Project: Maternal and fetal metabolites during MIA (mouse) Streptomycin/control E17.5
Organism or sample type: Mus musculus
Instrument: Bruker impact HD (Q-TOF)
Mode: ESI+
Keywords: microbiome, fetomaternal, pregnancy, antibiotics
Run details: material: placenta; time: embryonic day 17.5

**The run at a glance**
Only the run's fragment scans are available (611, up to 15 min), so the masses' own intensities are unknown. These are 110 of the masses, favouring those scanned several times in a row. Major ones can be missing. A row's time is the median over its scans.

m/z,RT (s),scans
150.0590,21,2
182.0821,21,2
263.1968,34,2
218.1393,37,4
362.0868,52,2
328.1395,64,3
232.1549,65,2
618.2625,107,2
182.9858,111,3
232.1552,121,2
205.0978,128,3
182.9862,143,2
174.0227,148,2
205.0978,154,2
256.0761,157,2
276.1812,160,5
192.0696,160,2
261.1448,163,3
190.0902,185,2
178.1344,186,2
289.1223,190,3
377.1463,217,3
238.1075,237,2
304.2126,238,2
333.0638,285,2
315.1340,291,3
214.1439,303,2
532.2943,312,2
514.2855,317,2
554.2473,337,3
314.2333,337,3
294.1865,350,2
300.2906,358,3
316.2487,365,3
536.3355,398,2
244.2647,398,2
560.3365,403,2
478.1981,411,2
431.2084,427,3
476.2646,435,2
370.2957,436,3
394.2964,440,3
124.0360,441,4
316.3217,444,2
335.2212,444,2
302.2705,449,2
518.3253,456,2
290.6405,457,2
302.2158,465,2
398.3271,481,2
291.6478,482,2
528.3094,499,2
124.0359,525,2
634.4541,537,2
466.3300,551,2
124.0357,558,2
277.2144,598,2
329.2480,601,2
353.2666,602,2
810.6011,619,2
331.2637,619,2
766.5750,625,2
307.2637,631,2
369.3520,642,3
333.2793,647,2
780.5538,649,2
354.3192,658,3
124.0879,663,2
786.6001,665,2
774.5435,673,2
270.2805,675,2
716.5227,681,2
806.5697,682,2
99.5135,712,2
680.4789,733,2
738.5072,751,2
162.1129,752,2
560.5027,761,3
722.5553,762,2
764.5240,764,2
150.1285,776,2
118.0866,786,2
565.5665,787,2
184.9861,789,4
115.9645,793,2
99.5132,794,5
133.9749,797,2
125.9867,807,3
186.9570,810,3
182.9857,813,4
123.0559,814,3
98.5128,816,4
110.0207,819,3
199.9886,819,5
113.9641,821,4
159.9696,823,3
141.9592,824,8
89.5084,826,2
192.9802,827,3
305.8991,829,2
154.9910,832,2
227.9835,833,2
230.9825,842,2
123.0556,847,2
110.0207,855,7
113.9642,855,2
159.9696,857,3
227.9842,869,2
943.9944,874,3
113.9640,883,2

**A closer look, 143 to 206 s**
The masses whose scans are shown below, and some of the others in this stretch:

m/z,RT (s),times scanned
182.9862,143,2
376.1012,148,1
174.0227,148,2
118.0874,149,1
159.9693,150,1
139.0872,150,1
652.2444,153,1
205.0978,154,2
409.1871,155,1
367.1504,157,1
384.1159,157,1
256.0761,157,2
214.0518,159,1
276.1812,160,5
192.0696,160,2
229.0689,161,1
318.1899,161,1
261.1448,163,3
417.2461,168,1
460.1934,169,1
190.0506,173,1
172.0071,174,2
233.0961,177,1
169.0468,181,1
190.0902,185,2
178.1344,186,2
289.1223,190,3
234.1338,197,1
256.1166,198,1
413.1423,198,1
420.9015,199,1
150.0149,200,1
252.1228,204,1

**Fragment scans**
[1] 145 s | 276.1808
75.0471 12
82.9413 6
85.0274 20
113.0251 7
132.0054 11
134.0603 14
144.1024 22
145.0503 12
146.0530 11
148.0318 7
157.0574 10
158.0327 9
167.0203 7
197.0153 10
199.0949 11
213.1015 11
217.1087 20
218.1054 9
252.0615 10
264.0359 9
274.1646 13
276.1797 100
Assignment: [M+H]+ of CAR 6:0;O, C13H25NO5 (rule-based lipid annotation).
Annotated peaks:
  134.0603 C8H8NO+
  144.1024 C7H14NO2+
  145.0503 C6H9O4+
  217.1087 C10H17O5+ (C3H9N lost)
  276.1797 precursor

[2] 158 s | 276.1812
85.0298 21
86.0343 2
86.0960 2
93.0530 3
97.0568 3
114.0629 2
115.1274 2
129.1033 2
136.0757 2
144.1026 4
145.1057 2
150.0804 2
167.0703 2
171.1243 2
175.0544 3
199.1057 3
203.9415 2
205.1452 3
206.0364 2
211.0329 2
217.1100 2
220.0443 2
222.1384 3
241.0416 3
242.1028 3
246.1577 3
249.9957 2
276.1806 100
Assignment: Lipid: CAR 6:0;O (C13H25NO5, [M+H]+).
Annotated peaks:
  86.0960 C5H12N+
  136.0757 C8H10NO+
  144.1026 C7H14NO2+
  205.1452 C10H21O4+ (C3H5NO lost)
  276.1806 precursor

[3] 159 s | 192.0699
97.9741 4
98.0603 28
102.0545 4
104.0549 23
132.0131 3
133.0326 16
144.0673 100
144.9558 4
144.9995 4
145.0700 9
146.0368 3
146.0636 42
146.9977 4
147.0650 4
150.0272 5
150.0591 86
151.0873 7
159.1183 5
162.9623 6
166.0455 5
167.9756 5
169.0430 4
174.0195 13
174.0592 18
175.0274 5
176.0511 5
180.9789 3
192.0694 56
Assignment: Best ion formula, uncertain: C7H14NO3S+. The call may need more than this one scan.
Annotated peaks:
  98.0603 C5H8NO+ (C2H6O2S lost)
  133.0326 C5H9O2S+ (C2H5NO lost)
  146.0636 C6H12NOS+ (CH2O2 lost)
  150.0591 C5H12NO2S+ (C2H2O lost)
  174.0592 C7H12NO2S+ (H2O lost)
  192.0694 precursor

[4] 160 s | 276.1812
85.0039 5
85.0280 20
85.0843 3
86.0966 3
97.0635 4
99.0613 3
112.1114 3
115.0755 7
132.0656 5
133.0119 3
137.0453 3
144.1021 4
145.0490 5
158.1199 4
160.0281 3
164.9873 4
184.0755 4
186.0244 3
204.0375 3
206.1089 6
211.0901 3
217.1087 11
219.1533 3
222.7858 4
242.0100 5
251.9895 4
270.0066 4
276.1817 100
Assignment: [M+H]+ of CAR 6:0;O, C13H25NO5 (rule-based lipid annotation).
Annotated peaks:
  85.0280 C4H5O2+
  86.0966 C5H12N+
  115.0755 C6H11O2+
  132.0656 C5H10NO3+
  137.0453 C4H9O5+
  144.1021 C7H14NO2+
  217.1087 C10H17O5+ (C3H9N lost)
  276.1817 precursor

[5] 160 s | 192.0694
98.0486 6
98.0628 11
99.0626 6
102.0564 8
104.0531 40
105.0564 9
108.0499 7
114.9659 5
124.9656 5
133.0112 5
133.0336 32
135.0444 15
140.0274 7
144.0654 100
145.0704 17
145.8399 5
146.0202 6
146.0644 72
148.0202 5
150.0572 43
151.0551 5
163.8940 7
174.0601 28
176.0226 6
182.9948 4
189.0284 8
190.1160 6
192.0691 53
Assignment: Tentatively N-acetyl-dl-methionine, CSCCC(NC(C)=O)C(=O)O (C7H13NO3S, [M+H]+). The call may need more than this one scan.
Annotated peaks:
  102.0564 C4H8NO2+ (C3H6OS lost)
  104.0531 C4H10NS+ (C3H4O3 lost)
  144.0654 C6H10NO3+ (CH4S lost)
  146.0644 C6H12NOS+ (CH2O2 lost)
  174.0601 C7H12NO2S+ (H2O lost)
  192.0691 precursor
Ranked candidates for C7H13NO3S [M+H]+:
  0.65 N-acetyl-dl-methionine, CSCCC(NC(C)=O)C(=O)O
  0.35 not listed

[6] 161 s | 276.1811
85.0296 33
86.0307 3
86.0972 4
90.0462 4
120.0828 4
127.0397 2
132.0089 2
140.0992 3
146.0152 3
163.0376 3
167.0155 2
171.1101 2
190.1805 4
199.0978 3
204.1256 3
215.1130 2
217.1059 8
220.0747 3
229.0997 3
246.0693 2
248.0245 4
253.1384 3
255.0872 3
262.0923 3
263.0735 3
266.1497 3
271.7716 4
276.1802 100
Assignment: Tentatively the lipid CAR 6:0;O (C13H25NO5, [M+H]+).
Annotated peaks:
  85.0296 C4H5O2+
  86.0972 C5H12N+
  90.0462 C7H6+•
  127.0397 C6H7O3+
  190.1805 C10H24NO2+ (C3H2O3 lost)
  199.0978 C10H15O4+
  276.1802 precursor

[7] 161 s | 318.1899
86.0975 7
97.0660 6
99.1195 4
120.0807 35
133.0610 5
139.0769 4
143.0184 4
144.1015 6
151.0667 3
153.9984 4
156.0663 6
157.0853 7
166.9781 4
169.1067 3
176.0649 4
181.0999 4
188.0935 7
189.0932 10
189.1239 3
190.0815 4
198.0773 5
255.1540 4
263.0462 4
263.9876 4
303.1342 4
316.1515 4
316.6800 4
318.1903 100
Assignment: Fragments with one fitting formula: 156.0663 C7H10NO3+, 120.0807 C8H10N+, 97.0660 C6H9O+, 86.0975 C5H12N+.

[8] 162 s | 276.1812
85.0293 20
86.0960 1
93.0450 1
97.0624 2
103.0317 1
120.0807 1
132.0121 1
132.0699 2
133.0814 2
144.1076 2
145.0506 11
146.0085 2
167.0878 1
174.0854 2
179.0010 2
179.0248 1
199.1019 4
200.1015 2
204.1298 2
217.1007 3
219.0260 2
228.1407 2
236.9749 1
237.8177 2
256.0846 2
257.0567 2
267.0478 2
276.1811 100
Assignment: Best ion formula, uncertain: C13H26NO5+.
Annotated peaks:
  85.0293 C4H5O2+
  86.0960 C5H12N+
  120.0807 C8H10N+
  145.0506 C6H9O4+
  276.1811 precursor

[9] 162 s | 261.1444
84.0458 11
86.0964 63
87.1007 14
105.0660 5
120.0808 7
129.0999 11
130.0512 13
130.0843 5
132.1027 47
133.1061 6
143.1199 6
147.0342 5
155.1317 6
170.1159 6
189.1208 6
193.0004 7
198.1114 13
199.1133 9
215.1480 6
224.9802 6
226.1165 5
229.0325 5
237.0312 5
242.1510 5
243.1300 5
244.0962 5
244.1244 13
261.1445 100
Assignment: Tentatively gamma-Glutamylleucine, CC(C)CC(NC(=O)CCC(N)C(=O)O)C(=O)O or a related isomer (C11H20N2O5, [M+H]+). Class: Carboxylic acids and derivatives. A better scan would help confirm this.
Annotated peaks:
  86.0964 C5H12N+
  105.0660 C3H9N2O2+
  120.0808 C8H10N+
  130.0512 C5H8NO3+
  132.1027 C6H14NO2+
  261.1445 precursor
Ranked candidates for C11H20N2O5 [M+H]+:
  0.31 gamma-Glutamylleucine, CC(C)CC(NC(=O)CCC(N)C(=O)O)C(=O)O
  0.22 gamma-Glu-Ile, CCC(C)C(NC(=O)CCC(N)C(=O)O)C(=O)O
  0.07 2-[[(4S)-4-amino-4-carboxybutanoyl]amino]hexanoic acid, CCCCC(NC(=O)CCC(N)C(=O)O)C(=O)O
  0.40 not listed

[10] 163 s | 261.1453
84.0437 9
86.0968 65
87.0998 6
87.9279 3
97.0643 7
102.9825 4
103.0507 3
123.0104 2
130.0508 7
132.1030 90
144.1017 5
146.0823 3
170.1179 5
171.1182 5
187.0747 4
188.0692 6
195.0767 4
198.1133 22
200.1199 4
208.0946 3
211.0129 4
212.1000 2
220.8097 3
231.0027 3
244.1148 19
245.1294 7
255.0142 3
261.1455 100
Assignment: Tentatively 2-[[(4S)-4-amino-4-carboxybutanoyl]amino]hexanoic acid, CCCCC(NC(=O)CCC(N)C(=O)O)C(=O)O or a related isomer (C11H20N2O5, [M+H]+). Class: Carboxylic acids and derivatives.
Annotated peaks:
  86.0968 C5H12N+
  97.0643 C6H9O+
  130.0508 C5H8NO3+
  132.1030 C6H14NO2+
  144.1017 C7H14NO2+
  170.1179 C9H16NO2+ (C2H5NO3 lost)
  198.1133 C10H16NO3+ (CH5NO2 lost)
  261.1455 precursor

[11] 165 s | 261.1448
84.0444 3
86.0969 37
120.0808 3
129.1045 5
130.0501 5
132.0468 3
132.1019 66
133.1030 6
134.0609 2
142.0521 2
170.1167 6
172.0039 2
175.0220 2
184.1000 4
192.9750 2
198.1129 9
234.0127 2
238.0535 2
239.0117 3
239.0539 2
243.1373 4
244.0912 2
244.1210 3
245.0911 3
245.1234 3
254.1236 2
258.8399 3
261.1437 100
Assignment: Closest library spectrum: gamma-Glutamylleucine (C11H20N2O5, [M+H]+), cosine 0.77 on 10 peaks; too weak to name it. Ranked ion formulas (unconfirmed): C11H21N2O5+ 0.94. If right, neutral C11H20N2O5, [M+H]+. Assuming C11H21N2O5+: assigned ions: 198.1129 C10H16NO3+, 132.1019 C6H14NO2+, 130.0501 C5H8NO3+, 120.0808 C8H10N+, 86.0969 C5H12N+, 84.0444 C4H6NO+. Neutral losses: C5H7NO3 to 132.1019.

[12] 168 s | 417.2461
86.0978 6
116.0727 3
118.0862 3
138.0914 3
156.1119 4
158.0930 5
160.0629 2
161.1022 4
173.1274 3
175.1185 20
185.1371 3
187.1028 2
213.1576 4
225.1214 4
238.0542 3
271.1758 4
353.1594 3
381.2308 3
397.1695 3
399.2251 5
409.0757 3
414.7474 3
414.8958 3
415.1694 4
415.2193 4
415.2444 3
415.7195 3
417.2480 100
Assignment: Fragments with one fitting formula: 158.0930 C6H12N3O2+, 118.0862 C5H12NO2+.

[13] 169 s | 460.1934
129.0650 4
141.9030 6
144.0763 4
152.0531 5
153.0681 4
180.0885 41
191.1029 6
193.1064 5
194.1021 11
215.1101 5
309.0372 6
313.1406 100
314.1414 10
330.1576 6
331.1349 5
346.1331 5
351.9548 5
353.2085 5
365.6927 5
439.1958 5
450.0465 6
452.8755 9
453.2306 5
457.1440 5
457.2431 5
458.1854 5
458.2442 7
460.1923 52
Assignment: Ranked ion formulas (unconfirmed): C19H30N3O10+ 0.14.

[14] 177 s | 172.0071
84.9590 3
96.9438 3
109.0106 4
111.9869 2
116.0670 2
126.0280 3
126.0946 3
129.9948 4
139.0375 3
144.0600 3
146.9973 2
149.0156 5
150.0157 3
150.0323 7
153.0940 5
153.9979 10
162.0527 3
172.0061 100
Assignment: Neutral losses: H2O to 153.9979, C2H4O2 to 111.9869.

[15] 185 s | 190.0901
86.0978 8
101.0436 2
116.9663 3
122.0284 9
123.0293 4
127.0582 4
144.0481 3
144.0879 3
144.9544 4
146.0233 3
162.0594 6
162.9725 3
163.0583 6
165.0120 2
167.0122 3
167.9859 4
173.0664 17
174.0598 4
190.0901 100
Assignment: Ion C8H16NO2S+, likely [M+H]+ of C8H15NO2S; structure open.

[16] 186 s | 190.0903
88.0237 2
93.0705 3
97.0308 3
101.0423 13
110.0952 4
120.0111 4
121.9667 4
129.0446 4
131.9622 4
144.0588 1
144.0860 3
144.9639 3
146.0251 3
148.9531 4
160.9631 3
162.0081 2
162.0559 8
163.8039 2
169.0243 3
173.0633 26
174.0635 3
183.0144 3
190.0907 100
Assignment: Ion C8H16NO2S+, likely [M+H]+ of C8H15NO2S; structure open.

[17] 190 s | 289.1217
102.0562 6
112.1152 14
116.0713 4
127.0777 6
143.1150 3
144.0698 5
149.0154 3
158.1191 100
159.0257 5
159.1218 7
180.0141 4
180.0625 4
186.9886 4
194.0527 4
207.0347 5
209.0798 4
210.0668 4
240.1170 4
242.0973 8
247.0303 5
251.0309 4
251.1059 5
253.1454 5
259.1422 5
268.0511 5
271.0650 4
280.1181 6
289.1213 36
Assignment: Ranked ion formulas (unconfirmed): C12H21N2O4S+ 0.12. Fragments with one fitting formula: 158.1191 C8H16NO2+, 102.0562 C4H8NO2+.

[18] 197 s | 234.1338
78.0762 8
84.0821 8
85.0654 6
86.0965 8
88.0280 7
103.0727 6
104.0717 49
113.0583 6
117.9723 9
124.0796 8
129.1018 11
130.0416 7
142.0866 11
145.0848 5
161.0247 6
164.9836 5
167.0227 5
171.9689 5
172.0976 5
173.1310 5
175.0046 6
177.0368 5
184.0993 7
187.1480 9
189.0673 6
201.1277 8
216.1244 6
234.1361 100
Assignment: Ion C10H20NO5+, likely [M+H]+ of C10H19NO5; structure open.

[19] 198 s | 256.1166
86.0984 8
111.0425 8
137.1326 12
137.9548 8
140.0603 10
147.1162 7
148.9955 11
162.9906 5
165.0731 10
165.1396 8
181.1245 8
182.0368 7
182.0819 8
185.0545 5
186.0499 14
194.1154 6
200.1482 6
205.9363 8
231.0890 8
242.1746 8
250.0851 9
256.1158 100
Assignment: Elutes with scan 18, and the two masses fit one molecule, C10H19NO5, as [M+H]+ there and [M+Na]+ here. The ion is then C10H19NNaO5+.

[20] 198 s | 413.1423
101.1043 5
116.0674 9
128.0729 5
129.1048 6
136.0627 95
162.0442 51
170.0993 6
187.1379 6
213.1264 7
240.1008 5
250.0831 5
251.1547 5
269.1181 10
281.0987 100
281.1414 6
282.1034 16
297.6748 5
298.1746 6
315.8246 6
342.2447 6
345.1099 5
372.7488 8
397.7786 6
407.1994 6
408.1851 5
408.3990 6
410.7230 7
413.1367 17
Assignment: Tentatively N6-Threonylcarbamoyladenosine, CC(O)C(NC(=O)Nc1ncnc2c1ncn2C1OC(CO)C(O)C1O)C(=O)O (C15H20N6O8, [M+H]+). Class: Purine nucleosides.
Annotated peaks:
  136.0627 C5H6N5+
  250.0831 C11H12N3O4+
  281.0987 C9H17N2O8+
Ranked candidates for C15H20N6O8 [M+H]+:
  0.51 N6-Threonylcarbamoyladenosine, CC(O)C(NC(=O)Nc1ncnc2c1ncn2C1OC(CO)C(O)C1O)C(=O)O
  0.09 CC(O)C(NC(=O)Nc1ncnc2c1ncn2C1(CO)OCC(O)C1O)C(=O)O
  0.05 CC(O)C(NC(=O)Nc1ncnc2c1ncn2C1(O)COC(CO)C1O)C(=O)O
  0.35 not listed

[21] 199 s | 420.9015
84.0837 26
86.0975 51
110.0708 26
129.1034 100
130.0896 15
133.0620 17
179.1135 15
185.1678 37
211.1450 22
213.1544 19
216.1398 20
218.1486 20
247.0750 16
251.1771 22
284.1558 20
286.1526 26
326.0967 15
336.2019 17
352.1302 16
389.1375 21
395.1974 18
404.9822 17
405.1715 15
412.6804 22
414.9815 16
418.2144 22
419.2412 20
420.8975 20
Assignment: Fragments with one fitting formula: 129.1034 C6H13N2O+, 86.0975 C5H12N+.

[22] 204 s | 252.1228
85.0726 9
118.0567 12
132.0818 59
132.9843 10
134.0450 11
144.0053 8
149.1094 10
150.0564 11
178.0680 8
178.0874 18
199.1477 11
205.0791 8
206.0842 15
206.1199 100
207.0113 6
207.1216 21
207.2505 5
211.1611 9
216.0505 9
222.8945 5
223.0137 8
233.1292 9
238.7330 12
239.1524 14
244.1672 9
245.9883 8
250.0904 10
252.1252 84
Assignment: Best ion formula, uncertain: C13H18NO4+.

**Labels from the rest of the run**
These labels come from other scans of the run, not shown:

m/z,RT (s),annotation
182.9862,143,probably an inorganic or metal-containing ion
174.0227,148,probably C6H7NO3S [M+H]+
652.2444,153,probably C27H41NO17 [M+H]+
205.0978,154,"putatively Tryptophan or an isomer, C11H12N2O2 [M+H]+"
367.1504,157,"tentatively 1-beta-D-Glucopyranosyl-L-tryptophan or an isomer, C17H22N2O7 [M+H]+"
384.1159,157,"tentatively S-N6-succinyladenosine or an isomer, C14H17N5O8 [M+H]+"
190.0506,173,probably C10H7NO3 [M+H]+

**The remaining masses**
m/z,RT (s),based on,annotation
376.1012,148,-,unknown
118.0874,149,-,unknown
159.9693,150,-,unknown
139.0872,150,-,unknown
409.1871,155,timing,probably [2M+H]+ of the molecule that gives 205.0978 (putatively Tryptophan or an isomer)
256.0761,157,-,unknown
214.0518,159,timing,probably [M+Na]+ of the molecule that gives 192.0696 (tentatively N-acetyl-dl-methionine)
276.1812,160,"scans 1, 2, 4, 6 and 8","CAR 6:0;O, C13H25NO5 [M+H]+"
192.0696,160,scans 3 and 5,"tentatively N-acetyl-dl-methionine, C7H13NO3S [M+H]+"
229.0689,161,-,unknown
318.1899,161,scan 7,unknown
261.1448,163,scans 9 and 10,"tentatively gamma-Glutamylleucine or an isomer, C11H20N2O5 [M+H]+"
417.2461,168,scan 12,unknown
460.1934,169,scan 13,unknown
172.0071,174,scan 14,unknown
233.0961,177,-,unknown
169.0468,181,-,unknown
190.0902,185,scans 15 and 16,probably C8H15NO2S [M+H]+
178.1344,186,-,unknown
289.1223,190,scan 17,unknown
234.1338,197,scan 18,probably C10H19NO5 [M+H]+
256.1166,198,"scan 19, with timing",probably [M+Na]+ of the molecule that gives 234.1338 (C10H19NO5)
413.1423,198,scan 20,"tentatively N6-Threonylcarbamoyladenosine, C15H20N6O8 [M+H]+"
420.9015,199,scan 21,unknown
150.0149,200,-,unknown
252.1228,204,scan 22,tentatively C13H18NO4+

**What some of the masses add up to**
- At 154 s, 2 masses probably come from one molecule, putatively Tryptophan or an isomer (C11H12N2O2): 205.0978 [M+H]+ and 409.1871 [2M+H]+.
- At 160 s, 2 masses probably come from one molecule, tentatively N-acetyl-dl-methionine (C7H13NO3S): 192.0696 [M+H]+ and 214.0518 [M+Na]+.
- At 197 s, 2 masses probably come from one molecule, C10H19NO5: 234.1338 [M+H]+ and 256.1166 [M+Na]+.